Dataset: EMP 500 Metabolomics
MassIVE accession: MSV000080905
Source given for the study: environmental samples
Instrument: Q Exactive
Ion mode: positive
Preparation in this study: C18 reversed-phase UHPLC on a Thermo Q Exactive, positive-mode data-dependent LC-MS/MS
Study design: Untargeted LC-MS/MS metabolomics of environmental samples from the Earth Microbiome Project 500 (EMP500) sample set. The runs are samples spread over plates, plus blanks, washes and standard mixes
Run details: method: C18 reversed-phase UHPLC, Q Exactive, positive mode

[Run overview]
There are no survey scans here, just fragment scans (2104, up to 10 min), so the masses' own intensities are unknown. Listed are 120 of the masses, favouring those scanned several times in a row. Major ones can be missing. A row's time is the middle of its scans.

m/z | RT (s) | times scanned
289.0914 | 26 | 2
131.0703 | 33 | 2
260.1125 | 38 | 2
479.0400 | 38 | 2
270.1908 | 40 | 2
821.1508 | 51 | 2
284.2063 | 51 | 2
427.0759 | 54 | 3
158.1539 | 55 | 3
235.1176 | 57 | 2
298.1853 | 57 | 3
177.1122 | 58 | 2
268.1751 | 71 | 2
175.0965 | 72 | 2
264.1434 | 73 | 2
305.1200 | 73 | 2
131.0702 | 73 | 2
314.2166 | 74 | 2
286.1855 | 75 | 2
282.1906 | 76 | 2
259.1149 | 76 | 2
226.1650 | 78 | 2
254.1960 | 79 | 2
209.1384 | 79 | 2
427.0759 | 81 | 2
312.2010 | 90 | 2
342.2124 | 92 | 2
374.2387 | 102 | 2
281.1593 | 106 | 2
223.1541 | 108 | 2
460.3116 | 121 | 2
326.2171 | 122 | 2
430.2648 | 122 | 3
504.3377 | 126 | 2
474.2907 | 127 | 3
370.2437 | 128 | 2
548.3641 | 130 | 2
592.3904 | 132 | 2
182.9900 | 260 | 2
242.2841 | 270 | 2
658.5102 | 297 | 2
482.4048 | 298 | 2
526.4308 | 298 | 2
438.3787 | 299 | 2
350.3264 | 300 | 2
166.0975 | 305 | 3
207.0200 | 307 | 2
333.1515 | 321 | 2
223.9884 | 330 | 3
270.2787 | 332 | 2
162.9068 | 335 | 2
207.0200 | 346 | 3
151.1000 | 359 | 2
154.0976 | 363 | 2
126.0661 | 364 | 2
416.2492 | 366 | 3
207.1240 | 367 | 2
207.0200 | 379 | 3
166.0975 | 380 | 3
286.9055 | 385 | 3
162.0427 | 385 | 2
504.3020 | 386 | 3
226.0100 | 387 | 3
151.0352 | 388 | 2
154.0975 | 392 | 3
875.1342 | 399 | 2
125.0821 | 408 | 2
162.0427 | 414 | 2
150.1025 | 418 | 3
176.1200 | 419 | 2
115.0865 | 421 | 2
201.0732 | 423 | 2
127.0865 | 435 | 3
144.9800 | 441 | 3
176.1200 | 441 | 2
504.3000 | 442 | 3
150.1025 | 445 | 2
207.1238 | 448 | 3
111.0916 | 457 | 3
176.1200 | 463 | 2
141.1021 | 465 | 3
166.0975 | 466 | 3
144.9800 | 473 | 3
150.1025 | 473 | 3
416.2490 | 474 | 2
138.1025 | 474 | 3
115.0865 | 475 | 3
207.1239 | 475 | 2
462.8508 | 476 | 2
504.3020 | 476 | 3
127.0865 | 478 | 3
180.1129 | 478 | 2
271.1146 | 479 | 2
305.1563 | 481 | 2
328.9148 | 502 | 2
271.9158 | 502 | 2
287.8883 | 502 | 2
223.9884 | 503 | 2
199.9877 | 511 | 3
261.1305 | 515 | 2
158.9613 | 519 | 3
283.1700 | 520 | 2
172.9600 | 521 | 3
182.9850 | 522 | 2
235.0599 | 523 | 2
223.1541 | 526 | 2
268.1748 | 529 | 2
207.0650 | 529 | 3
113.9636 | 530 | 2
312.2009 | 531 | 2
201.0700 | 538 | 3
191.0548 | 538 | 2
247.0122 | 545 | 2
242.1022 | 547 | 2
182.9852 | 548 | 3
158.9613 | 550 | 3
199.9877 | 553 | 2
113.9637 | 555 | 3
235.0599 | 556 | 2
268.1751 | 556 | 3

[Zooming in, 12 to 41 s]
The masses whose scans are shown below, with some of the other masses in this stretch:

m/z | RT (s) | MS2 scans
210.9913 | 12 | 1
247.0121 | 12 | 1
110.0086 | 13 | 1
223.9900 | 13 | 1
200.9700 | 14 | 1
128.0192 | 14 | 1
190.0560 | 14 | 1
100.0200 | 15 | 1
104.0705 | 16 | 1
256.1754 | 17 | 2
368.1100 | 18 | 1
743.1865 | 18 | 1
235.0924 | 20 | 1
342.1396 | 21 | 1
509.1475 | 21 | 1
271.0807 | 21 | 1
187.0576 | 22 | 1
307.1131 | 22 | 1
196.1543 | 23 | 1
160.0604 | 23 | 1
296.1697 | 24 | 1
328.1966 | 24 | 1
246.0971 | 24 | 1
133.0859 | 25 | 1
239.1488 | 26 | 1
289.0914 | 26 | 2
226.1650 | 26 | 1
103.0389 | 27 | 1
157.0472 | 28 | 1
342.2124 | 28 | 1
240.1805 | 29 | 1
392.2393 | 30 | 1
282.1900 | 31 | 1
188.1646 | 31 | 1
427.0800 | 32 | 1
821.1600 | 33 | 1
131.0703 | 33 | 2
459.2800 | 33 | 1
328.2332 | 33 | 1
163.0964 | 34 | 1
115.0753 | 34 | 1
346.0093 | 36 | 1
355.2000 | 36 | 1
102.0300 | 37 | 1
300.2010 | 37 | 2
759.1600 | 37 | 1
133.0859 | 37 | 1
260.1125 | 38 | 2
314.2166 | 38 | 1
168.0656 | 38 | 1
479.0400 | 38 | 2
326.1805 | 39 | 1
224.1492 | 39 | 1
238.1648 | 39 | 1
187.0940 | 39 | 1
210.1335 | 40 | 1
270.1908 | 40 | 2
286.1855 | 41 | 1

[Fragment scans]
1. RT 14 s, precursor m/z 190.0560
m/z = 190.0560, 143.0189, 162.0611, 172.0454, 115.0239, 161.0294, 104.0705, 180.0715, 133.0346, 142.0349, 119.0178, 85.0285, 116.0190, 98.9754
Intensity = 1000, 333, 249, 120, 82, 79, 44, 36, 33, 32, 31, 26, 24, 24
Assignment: Precursor loses H2O to 172.0454, CO to 162.0611, C2H5NO2 to 115.0239.

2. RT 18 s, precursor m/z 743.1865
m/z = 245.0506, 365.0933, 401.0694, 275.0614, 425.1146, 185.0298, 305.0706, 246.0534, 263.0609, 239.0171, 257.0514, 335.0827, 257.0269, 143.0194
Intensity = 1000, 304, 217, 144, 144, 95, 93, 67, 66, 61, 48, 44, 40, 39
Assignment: Formula candidates: C22H40N4O22P+, score 0.11.

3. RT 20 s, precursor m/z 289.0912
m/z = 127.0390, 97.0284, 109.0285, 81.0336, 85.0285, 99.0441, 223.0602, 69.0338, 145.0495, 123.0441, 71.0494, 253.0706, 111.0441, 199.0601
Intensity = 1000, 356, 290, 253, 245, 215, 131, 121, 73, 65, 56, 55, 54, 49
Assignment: Composition C12H17O8+; not identified further.
Peak assignments: m/z 69.0338 C4H5O+; m/z 71.0494 C4H7O+; m/z 81.0336 C5H5O+; m/z 85.0285 C4H5O2+; m/z 97.0284 C5H5O2+; m/z 99.0441 C5H7O2+; m/z 109.0285 C6H5O2+; m/z 111.0441 C6H7O2+; m/z 123.0441 C7H7O2+; m/z 127.0390 C6H7O3+; m/z 145.0495 C6H9O4+; m/z 199.0601 C9H11O5+ (loss of C3H6O3); m/z 223.0602 C11H11O5+; m/z 253.0706 C12H13O6+ (loss of 2 H2O)

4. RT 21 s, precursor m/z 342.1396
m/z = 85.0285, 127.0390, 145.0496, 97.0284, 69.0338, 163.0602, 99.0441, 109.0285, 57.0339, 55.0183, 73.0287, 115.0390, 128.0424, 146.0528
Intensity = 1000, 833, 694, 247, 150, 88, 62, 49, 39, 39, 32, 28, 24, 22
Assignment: C12H24NO10+; most likely C12H20O10 as [M+NH4]+. No structure assigned.
Peak assignments: m/z 69.0338 C4H5O+; m/z 85.0285 C4H5O2+; m/z 97.0284 C5H5O2+; m/z 99.0441 C5H7O2+; m/z 109.0285 C6H5O2+; m/z 127.0390 C6H7O3+; m/z 145.0496 C6H9O4+; m/z 163.0602 C6H11O5+
Candidates for C12H20O10 [M+NH4]+, with the chance of each: 0.11 bis-fructose 2',1:2,1'-dianhydride, OCC1OC2(COC3(CO2)OC(CO)C(O)C3O)C(O)C1O; 0.10 OCC1OC(O)C(O)C(O)C1OC1OC2COC(C2O)C1O; 0.10 OCC1OC2OCC3(OCC(O)C(O)C3O)OC2C(O)C1O; 0.10 OCC1OC2OC3C(OC(CO)C(O)C3O)OC2C(O)C1O; 0.09 OCC1OC2OCC3(OC(CO)C(O)C3O)OC2C(O)C1O; 0.50 other

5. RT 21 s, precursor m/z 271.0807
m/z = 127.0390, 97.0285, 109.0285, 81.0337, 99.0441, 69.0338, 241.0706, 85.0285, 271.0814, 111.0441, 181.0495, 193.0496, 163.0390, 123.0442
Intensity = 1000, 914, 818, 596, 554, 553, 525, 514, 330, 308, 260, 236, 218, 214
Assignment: Composition C12H15O7+; not identified further.
Peak assignments: m/z 69.0338 C4H5O+; m/z 81.0337 C5H5O+; m/z 85.0285 C4H5O2+; m/z 97.0285 C5H5O2+; m/z 99.0441 C5H7O2+; m/z 109.0285 C6H5O2+; m/z 111.0441 C6H7O2+; m/z 123.0442 C7H7O2+; m/z 127.0390 C6H7O3+; m/z 163.0390 C9H7O3+; m/z 181.0495 C9H9O4+ (loss of C3H6O3); m/z 193.0496 C10H9O4+ (loss of C2H6O3); m/z 241.0706 C11H13O6+ (loss of CH2O); m/z 271.0814 precursor

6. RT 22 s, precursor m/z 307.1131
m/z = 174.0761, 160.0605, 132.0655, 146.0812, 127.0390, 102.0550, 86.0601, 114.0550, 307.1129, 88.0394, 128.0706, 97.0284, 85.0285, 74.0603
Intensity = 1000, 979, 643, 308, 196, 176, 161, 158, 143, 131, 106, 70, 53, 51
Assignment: C11H19N2O8+; most likely C11H18N2O8 as [M+H]+. No structure assigned. Likely class: Carboxylic acids and derivatives.
Peak assignments: m/z 74.0603 C3H8NO+; m/z 85.0285 C4H5O2+; m/z 86.0601 C4H8NO+; m/z 88.0394 C3H6NO2+; m/z 97.0284 C5H5O2+; m/z 102.0550 C4H8NO2+; m/z 114.0550 C5H8NO2+; m/z 127.0390 C6H7O3+; m/z 128.0706 C6H10NO2+; m/z 132.0655 C5H10NO3+; m/z 146.0812 C6H12NO3+; m/z 160.0605 C6H10NO4+; m/z 174.0761 C7H12NO4+; m/z 307.1129 precursor
Candidates for C11H18N2O8 [M+H]+, with the chance of each: 0.14 CC(C(=O)O)N(CCN(CC(=O)O)CC(=O)O)CC(=O)O; 0.04 COC(=O)CN(CCN(CC(=O)O)CC(=O)O)CC(=O)O (in silico); 0.03 CC(CN(CC(=O)O)CC(=O)O)N(CC(=O)O)CC(=O)O; 0.79 other

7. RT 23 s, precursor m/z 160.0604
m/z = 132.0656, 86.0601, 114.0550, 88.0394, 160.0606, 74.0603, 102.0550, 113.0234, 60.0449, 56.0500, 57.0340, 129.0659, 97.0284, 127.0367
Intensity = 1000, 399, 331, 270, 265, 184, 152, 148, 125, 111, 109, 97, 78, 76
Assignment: Composition C6H10NO4+; not identified further. Possibly formed in the source.
Peak assignments: m/z 56.0500 C3H6N+; m/z 57.0340 C3H5O+; m/z 60.0449 C2H6NO+; m/z 74.0603 C3H8NO+ (loss of C3H2O3); m/z 86.0601 C4H8NO+ (loss of C2H2O3); m/z 88.0394 C3H6NO2+ (loss of C3H4O2); m/z 97.0284 C5H5O2+ (loss of CH5NO2); m/z 102.0550 C4H8NO2+ (loss of C2H2O2); m/z 113.0234 C5H5O3+ (loss of CH5NO); m/z 114.0550 C5H8NO2+ (loss of CH2O2); m/z 132.0656 C5H10NO3+ (loss of CO); m/z 160.0606 precursor

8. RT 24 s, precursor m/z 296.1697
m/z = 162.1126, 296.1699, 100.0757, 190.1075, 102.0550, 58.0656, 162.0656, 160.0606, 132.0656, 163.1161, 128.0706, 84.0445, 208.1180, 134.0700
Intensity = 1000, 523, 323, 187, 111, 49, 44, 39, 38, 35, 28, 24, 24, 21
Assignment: Best ion formula, uncertain: C12H26NO7+. Another ion of the same compound would help confirm this.
Peak assignments: m/z 58.0656 C3H8N+; m/z 100.0757 C5H10NO+; m/z 102.0550 C4H8NO2+; m/z 162.1126 C7H16NO3+; m/z 190.1075 C8H16NO4+; m/z 296.1699 precursor

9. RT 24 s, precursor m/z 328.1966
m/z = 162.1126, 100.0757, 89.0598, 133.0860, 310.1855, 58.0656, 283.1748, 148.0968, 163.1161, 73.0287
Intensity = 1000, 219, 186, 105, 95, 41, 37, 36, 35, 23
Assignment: Best ion formula, uncertain: C13H30NO8+.
Peak assignments: m/z 58.0656 C3H8N+; m/z 89.0598 C4H9O2+; m/z 100.0757 C5H10NO+; m/z 162.1126 C7H16NO3+; m/z 310.1855 C13H28NO7+ (loss of H2O)

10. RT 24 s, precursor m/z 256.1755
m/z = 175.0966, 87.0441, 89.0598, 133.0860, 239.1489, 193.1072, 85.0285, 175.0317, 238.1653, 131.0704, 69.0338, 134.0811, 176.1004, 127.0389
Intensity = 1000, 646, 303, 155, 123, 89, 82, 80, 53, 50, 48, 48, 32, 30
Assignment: [M+NH4]+ of C10H22O6; a weak lead is 2-[2-[2-(2,2-dimethoxyethoxy)ethoxy]ethoxy]ethanol, COC(COCCOCCOCCO)OC or something close to it. Likely class: Organooxygen compounds.
Peak assignments: m/z 69.0338 C4H5O+; m/z 85.0285 C4H5O2+; m/z 87.0441 C4H7O2+; m/z 89.0598 C4H9O2+; m/z 131.0704 C6H11O3+; m/z 175.0966 C8H15O4+; m/z 193.1072 C8H17O5+; m/z 238.1653 C10H24NO5+ (loss of H2O); m/z 239.1489 C10H23O6+ (loss of NH3)
Candidates for C10H22O6 [M+NH4]+, with the chance of each: 0.46 2-[2-[2-(2,2-dimethoxyethoxy)ethoxy]ethoxy]ethanol, COC(COCCOCCOCCO)OC; 0.05 pentaethylene glycol, OCCOCCOCCOCCOCCO; 0.05 2-[2-(2,2-dimethoxyethoxy)ethoxy]-1,1-dimethoxyethane, COC(COCCOCC(OC)OC)OC; 0.44 other

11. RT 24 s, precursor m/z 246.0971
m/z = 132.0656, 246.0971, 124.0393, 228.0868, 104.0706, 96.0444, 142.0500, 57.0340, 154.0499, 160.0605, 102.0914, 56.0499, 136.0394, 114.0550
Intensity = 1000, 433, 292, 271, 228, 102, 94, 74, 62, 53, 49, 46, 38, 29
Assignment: Composition C10H16NO6+; not identified further.
Peak assignments: m/z 56.0499 C3H6N+; m/z 57.0340 C3H5O+; m/z 96.0444 C5H6NO+; m/z 102.0914 C5H12NO+; m/z 104.0706 C4H10NO2+; m/z 124.0393 C6H6NO2+; m/z 132.0656 C5H10NO3+; m/z 142.0500 C6H8NO3+; m/z 154.0499 C7H8NO3+ (loss of C3H8O3); m/z 160.0605 C6H10NO4+ (loss of C4H6O2); m/z 228.0868 C10H14NO5+ (loss of H2O); m/z 246.0971 precursor

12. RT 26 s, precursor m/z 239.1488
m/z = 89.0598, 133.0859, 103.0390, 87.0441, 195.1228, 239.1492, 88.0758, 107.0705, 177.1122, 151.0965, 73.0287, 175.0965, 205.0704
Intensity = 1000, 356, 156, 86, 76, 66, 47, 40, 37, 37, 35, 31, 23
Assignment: [M+H]+ of C10H22O6, probably pentaethylene glycol, OCCOCCOCCOCCOCCO. Likely class: Organooxygen compounds.
Peak assignments: m/z 87.0441 C4H7O2+; m/z 89.0598 C4H9O2+ (piece *CCOCCO); m/z 103.0390 C4H7O3+; m/z 107.0705 C4H11O3+ (piece *OCCOCCO); m/z 195.1228 C8H19O5+ (loss of C2H4O); m/z 239.1492 precursor
Candidates for C10H22O6 [M+H]+, with the chance of each: 0.82 pentaethylene glycol, OCCOCCOCCOCCOCCO; 0.18 other

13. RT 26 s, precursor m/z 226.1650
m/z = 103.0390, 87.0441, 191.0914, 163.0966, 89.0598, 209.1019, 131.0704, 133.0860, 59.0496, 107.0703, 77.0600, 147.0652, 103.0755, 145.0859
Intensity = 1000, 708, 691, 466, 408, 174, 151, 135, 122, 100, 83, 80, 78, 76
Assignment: C9H24NO5+; most likely C9H20O5 as [M+NH4]+. No structure assigned.
Peak assignments: m/z 59.0496 C3H7O+; m/z 77.0600 C3H9O2+; m/z 87.0441 C4H7O2+; m/z 89.0598 C4H9O2+; m/z 103.0390 C4H7O3+; m/z 103.0755 C5H11O2+; m/z 107.0703 C4H11O3+; m/z 131.0704 C6H11O3+; m/z 145.0859 C7H13O3+; m/z 163.0966 C7H15O4+
Candidates for C9H20O5 [M+NH4]+, with the chance of each: 0.27 COCCOCCOCCOCCO; 0.14 1,1-dimethoxy-2-[2-(2-methoxyethoxy)ethoxy]ethane, COCCOCCOCC(OC)OC; 0.03 3-[2-[2-(2-hydroxyethoxy)ethoxy]ethoxy]propan-1-ol, OCCCOCCOCCOCCO (in silico); 0.56 other

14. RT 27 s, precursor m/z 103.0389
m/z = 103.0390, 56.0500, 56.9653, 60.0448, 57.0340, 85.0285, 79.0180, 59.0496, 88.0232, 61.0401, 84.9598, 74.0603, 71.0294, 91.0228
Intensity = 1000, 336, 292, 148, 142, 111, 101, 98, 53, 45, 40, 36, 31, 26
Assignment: Best ion formula, uncertain: C4H7O3+.

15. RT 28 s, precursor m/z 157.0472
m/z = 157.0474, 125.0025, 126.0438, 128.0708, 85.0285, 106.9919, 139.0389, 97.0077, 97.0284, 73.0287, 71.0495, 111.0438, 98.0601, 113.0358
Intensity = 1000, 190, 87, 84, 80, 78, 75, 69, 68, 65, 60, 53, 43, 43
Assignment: Composition C5H10NaO4+; not identified further. Another ion of the same compound would help confirm this.

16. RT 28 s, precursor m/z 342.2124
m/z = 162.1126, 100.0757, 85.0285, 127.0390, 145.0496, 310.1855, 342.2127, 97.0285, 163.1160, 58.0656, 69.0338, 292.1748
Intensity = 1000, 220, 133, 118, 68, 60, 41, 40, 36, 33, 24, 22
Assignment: Formula candidates: C14H32NO8+, score 0.88. Under C14H32NO8+: fragments: 310.1855 C13H28NO7+, 162.1126 C7H16NO3+, 145.0496 C6H9O4+, 127.0390 C6H7O3+, 85.0285 C4H5O2+.

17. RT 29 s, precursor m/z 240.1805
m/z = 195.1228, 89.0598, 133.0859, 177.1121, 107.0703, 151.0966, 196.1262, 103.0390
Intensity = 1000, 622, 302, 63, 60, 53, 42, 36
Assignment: [M+NH4]+ of C10H22O5, probably 3,6,9,12-Tetraoxatetradecan-1-ol, CCOCCOCCOCCOCCO. Likely class: Organooxygen compounds.
Peak assignments: m/z 89.0598 C4H9O2+; m/z 107.0703 C4H11O3+ (piece *OCCOCCO); m/z 151.0966 C6H15O4+ (piece *OCCOCCOCCO); m/z 177.1121 C8H17O4+; m/z 195.1228 C8H19O5+ (loss of C2H7N)
Candidates for C10H22O5 [M+NH4]+, with the chance of each: 0.73 3,6,9,12-Tetraoxatetradecan-1-ol, CCOCCOCCOCCOCCO; 0.27 other

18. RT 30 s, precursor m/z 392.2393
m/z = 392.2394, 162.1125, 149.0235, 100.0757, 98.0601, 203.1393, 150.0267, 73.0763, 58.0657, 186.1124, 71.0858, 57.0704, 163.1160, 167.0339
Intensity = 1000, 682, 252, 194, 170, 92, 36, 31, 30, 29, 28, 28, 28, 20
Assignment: Low-mass fragments fit 162.1125 C7H16NO3+, 100.0757 C5H10NO+, 98.0601 C5H8NO+.

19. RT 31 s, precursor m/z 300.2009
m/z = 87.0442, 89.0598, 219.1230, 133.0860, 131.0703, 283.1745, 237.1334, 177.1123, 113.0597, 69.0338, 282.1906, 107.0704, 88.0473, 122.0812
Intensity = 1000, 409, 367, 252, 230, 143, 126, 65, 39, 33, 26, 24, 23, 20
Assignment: [M+NH4]+ of C12H26O7, probably Hexaethylene glycol, OCCOCCOCCOCCOCCOCCO. Likely class: Organooxygen compounds.
Peak assignments: m/z 87.0442 C4H7O2+; m/z 89.0598 C4H9O2+ (piece *CCOCCO); m/z 131.0703 C6H11O3+; m/z 219.1230 C10H19O5+; m/z 237.1334 C10H21O6+ (piece *OCCOCCOCCOCCOCCO); m/z 283.1745 C12H27O7+ (loss of NH3)
Candidates for C12H26O7 [M+NH4]+, with the chance of each: 0.81 Hexaethylene glycol, OCCOCCOCCOCCOCCOCCO; 0.19 other

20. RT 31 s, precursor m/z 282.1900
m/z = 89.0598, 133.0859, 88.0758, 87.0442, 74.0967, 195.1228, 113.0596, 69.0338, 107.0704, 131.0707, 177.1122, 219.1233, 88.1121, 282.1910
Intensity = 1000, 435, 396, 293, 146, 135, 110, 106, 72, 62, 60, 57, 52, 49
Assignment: Best ion formula, uncertain: C12H28NO6+. Another ion of the same compound would help confirm this.
Peak assignments: m/z 69.0338 C4H5O+; m/z 74.0967 C4H12N+; m/z 87.0442 C4H7O2+; m/z 88.0758 C4H10NO+; m/z 88.1121 C5H14N+; m/z 89.0598 C4H9O2+; m/z 107.0704 C4H11O3+; m/z 113.0596 C6H9O2+; m/z 131.0707 C6H11O3+; m/z 177.1122 C8H17O4+; m/z 195.1228 C8H19O5+ (loss of C4H9NO); m/z 219.1233 C10H19O5+; m/z 282.1910 precursor

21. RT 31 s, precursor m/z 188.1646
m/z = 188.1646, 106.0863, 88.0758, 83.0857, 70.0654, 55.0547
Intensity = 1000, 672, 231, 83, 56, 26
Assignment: C10H22NO2+; most likely C10H21NO2 as [M+H]+. No structure assigned. Likely class: Organonitrogen compounds.
Peak assignments: m/z 70.0654 C4H8N+; m/z 83.0857 C6H11+; m/z 88.0758 C4H10NO+; m/z 106.0863 C4H12NO2+ (loss of C6H10); m/z 188.1646 precursor
Candidates for C10H21NO2 [M+H]+, with the chance of each: 0.39 Cyclohexyldiethanolamine, OCCN(CCO)C1CCCCC1; 0.61 other

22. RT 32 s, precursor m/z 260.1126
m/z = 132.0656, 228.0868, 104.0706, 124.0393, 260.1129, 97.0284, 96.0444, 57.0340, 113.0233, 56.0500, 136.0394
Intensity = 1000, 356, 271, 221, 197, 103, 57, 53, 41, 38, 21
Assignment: Best ion formula, uncertain: C11H18NO6+.
Peak assignments: m/z 57.0340 C3H5O+; m/z 96.0444 C5H6NO+; m/z 97.0284 C5H5O2+; m/z 104.0706 C4H10NO2+; m/z 113.0233 C5H5O3+; m/z 124.0393 C6H6NO2+; m/z 132.0656 C5H10NO3+; m/z 228.0868 C10H14NO5+ (loss of CH4O); m/z 260.1129 precursor

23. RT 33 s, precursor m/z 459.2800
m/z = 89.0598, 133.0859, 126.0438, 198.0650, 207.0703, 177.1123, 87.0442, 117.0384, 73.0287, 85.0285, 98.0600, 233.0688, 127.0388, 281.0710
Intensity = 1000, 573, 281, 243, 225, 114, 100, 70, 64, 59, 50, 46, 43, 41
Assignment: Tentatively decaethylene glycol, OCCOCCOCCOCCOCCOCCOCCOCCOCCOCCO (C20H42O11, [M+H]+). Likely class: Organooxygen compounds.
Peak assignments: m/z 73.0287 C3H5O2+; m/z 85.0285 C4H5O2+; m/z 87.0442 C4H7O2+; m/z 89.0598 C4H9O2+; m/z 127.0388 C6H7O3+; m/z 177.1123 C8H17O4+
Candidates for C20H42O11 [M+H]+, with the chance of each: 0.63 decaethylene glycol, OCCOCCOCCOCCOCCOCCOCCOCCOCCOCCO; 0.37 other

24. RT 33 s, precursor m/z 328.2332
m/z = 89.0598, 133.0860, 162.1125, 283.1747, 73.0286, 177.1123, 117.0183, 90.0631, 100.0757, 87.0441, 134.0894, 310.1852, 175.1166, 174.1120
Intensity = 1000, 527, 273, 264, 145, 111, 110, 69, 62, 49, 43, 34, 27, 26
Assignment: Composition C14H34NO7+; not identified further. Likely class: Organooxygen compounds.
Peak assignments: m/z 73.0286 C3H5O2+; m/z 87.0441 C4H7O2+; m/z 89.0598 C4H9O2+; m/z 117.0183 C4H5O4+; m/z 162.1125 C7H16NO3+; m/z 177.1123 C8H17O4+; m/z 283.1747 C12H27O7+ (loss of C2H7N)

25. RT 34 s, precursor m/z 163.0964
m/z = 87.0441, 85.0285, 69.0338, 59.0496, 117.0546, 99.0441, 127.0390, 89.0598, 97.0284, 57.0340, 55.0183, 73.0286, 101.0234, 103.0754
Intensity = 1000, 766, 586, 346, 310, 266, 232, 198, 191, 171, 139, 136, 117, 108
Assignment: C7H15O4+; most likely C7H14O4 as [M+H]+. No structure assigned.
Peak assignments: m/z 55.0183 C3H3O+; m/z 57.0340 C3H5O+; m/z 59.0496 C3H7O+; m/z 69.0338 C4H5O+; m/z 73.0286 C3H5O2+ (loss of C4H10O2); m/z 85.0285 C4H5O2+; m/z 87.0441 C4H7O2+ (loss of C3H8O2); m/z 89.0598 C4H9O2+ (loss of C3H6O2); m/z 97.0284 C5H5O2+; m/z 99.0441 C5H7O2+; m/z 101.0234 C4H5O3+; m/z 103.0754 C5H11O2+ (loss of C2H4O2); m/z 117.0546 C5H9O3+ (loss of C2H6O)
Candidates for C7H14O4 [M+H]+, with the chance of each: 0.09 CC(O)CC(=O)OCCCO (in silico); 0.08 [(2S)-2-hydroxypropyl] (3R)-3-hydroxybutanoate, CC(O)COC(=O)CC(C)O; 0.83 other

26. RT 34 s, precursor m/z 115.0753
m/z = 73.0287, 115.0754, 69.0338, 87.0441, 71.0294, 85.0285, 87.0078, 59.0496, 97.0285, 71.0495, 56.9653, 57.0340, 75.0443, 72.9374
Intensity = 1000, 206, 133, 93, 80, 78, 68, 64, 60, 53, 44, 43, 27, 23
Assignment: C6H11O2+; most likely C6H10O2 as [M+H]+. No structure assigned.
Peak assignments: m/z 57.0340 C3H5O+ (loss of C3H6O); m/z 59.0496 C3H7O+ (loss of C3H4O); m/z 69.0338 C4H5O+ (loss of C2H6O); m/z 71.0495 C4H7O+ (loss of C2H4O); m/z 73.0287 C3H5O2+ (loss of C3H6); m/z 85.0285 C4H5O2+ (loss of C2H6); m/z 87.0441 C4H7O2+ (loss of C2H4); m/z 115.0754 precursor

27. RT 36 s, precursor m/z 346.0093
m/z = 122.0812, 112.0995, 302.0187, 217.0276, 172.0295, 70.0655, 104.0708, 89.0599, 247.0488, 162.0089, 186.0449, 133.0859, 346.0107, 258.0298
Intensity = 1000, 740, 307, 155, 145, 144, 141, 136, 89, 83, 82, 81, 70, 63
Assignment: Probably not a sample metabolite as such: iron adduct ion, FeC10H14N2O8+.

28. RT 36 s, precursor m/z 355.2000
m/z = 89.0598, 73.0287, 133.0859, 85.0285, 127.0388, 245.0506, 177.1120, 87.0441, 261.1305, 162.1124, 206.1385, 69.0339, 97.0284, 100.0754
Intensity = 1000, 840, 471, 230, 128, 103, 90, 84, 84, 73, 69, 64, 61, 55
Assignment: Low-mass fragments fit 162.1124 C7H16NO3+, 97.0284 C5H5O2+, 89.0598 C4H9O2+, 87.0441 C4H7O2+, 85.0285 C4H5O2+, 73.0287 C3H5O2+, 69.0339 C4H5O+. Often a marker: 89.0598 (polyethylene glycol unit); isomers are possible.

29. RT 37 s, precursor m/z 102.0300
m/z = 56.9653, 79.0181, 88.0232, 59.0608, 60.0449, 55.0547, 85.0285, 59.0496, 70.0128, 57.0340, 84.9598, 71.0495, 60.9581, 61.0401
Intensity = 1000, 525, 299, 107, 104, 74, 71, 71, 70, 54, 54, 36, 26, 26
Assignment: Low-mass fragments fit 85.0285 C4H5O2+, 57.0340 C3H5O+.

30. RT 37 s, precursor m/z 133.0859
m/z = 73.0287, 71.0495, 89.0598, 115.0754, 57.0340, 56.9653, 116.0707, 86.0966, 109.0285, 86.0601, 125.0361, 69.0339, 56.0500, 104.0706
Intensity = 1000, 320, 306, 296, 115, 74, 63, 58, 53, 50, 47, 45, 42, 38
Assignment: Composition C6H13O3+; not identified further. Possibly formed in the source.
Peak assignments: m/z 57.0340 C3H5O+ (loss of C3H8O2); m/z 69.0339 C4H5O+; m/z 71.0495 C4H7O+ (loss of C2H6O2); m/z 73.0287 C3H5O2+ (loss of C3H8O); m/z 89.0598 C4H9O2+ (loss of C2H4O); m/z 115.0754 C6H11O2+ (loss of H2O)

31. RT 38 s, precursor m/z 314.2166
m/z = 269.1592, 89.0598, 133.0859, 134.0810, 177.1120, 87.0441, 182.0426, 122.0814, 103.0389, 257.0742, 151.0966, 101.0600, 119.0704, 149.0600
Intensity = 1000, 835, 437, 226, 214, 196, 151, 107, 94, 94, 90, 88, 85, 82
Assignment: Best ion formula, uncertain: C13H32NO7+. The call may need more than this one scan.
Peak assignments: m/z 87.0441 C4H7O2+; m/z 89.0598 C4H9O2+; m/z 101.0600 C5H9O2+; m/z 103.0389 C4H7O3+; m/z 119.0704 C5H11O3+; m/z 149.0600 C9H9O2+; m/z 151.0966 C6H15O4+; m/z 269.1592 C11H25O7+ (loss of C2H7N)

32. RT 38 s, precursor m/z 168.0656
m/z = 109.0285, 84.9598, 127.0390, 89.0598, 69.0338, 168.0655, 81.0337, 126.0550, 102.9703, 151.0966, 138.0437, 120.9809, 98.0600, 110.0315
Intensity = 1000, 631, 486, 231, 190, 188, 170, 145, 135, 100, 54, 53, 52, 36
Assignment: Composition C8H10NO3+; not identified further.
Peak assignments: m/z 69.0338 C4H5O+ (loss of C4H5NO2); m/z 81.0337 C5H5O+ (loss of C3H5NO2); m/z 98.0600 C5H8NO+ (loss of C3H2O2); m/z 109.0285 C6H5O2+ (loss of C2H5NO); m/z 126.0550 C6H8NO2+ (loss of C2H2O); m/z 127.0390 C6H7O3+ (loss of C2H3N); m/z 168.0655 precursor

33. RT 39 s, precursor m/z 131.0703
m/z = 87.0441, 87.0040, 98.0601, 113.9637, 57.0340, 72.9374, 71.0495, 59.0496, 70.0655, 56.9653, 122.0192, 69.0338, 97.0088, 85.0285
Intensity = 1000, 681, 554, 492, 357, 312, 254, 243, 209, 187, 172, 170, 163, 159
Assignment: Precursor loses C2H6O to 85.0285, C2H4O2 to 71.0495. Low-mass fragments fit 87.0441 C4H7O2+, 85.0285 C4H5O2+, 71.0495 C4H7O+, 70.0655 C4H8N+, 69.0338 C4H5O+, 59.0496 C3H7O+, 57.0340 C3H5O+. Often a marker: 70.0655 (proline immonium); isomers are possible.

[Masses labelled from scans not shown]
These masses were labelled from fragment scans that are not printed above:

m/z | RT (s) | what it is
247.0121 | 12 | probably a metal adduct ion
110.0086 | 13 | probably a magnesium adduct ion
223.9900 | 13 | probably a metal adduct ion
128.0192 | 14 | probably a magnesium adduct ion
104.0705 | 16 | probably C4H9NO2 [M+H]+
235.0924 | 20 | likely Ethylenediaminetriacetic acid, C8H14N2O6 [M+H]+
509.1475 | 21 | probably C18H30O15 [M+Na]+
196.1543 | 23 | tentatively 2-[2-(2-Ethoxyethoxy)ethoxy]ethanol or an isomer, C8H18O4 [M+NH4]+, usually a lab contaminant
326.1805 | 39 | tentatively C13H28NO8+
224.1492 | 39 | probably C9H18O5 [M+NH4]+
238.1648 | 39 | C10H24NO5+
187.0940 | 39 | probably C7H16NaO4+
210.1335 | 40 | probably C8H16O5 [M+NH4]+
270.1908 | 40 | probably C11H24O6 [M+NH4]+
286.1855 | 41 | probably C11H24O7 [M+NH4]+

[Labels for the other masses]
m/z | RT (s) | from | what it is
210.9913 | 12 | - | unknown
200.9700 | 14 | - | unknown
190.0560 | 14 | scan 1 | unknown
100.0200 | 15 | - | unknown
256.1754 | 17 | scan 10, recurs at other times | tentatively 2-[2-[2-(2,2-dimethoxyethoxy)ethoxy]ethoxy]ethanol or an isomer, C10H22O6 [M+NH4]+, usually a lab contaminant (perhaps background, or a peak's tail)
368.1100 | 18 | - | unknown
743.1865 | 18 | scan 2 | unknown
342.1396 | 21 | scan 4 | probably C12H20O10 [M+NH4]+
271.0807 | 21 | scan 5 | C12H15O7+
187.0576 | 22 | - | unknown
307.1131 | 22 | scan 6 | probably C11H18N2O8 [M+H]+
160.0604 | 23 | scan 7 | C6H10NO4+
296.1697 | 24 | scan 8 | tentatively C12H26NO7+
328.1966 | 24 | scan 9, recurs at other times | tentatively C13H30NO8+ (perhaps background, or a peak's tail)
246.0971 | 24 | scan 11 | C10H16NO6+
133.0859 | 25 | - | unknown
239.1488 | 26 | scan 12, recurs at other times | likely pentaethylene glycol, C10H22O6 [M+H]+, usually a lab contaminant (perhaps background, or a peak's tail)
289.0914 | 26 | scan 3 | C12H17O8+
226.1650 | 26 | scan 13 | probably C9H20O5 [M+NH4]+
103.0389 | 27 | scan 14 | tentatively C4H7O3+
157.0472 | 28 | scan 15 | probably C5H10NaO4+
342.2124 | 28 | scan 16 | unknown
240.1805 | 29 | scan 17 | likely 3,6,9,12-Tetraoxatetradecan-1-ol, C10H22O5 [M+NH4]+, usually a lab contaminant
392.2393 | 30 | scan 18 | unknown
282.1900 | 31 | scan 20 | tentatively C12H28NO6+
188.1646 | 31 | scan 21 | probably C10H21NO2 [M+H]+
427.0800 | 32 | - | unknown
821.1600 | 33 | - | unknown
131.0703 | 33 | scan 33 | unknown
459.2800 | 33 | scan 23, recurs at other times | tentatively decaethylene glycol, C20H42O11 [M+H]+, usually a lab contaminant (perhaps background, or a peak's tail)
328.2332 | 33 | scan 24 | C14H34NO7+
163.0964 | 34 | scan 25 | probably C7H14O4 [M+H]+
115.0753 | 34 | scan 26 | probably C6H10O2 [M+H]+
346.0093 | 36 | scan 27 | probably an iron adduct ion
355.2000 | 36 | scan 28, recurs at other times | unknown (perhaps background, or a peak's tail)
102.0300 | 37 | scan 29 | unknown
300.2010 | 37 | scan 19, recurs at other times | likely Hexaethylene glycol, C12H26O7 [M+NH4]+, usually a lab contaminant (perhaps background, or a peak's tail)
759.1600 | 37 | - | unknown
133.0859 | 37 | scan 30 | C6H13O3+
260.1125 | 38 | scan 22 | tentatively C11H18NO6+
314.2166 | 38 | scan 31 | tentatively C13H32NO7+
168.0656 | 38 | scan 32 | C8H10NO3+
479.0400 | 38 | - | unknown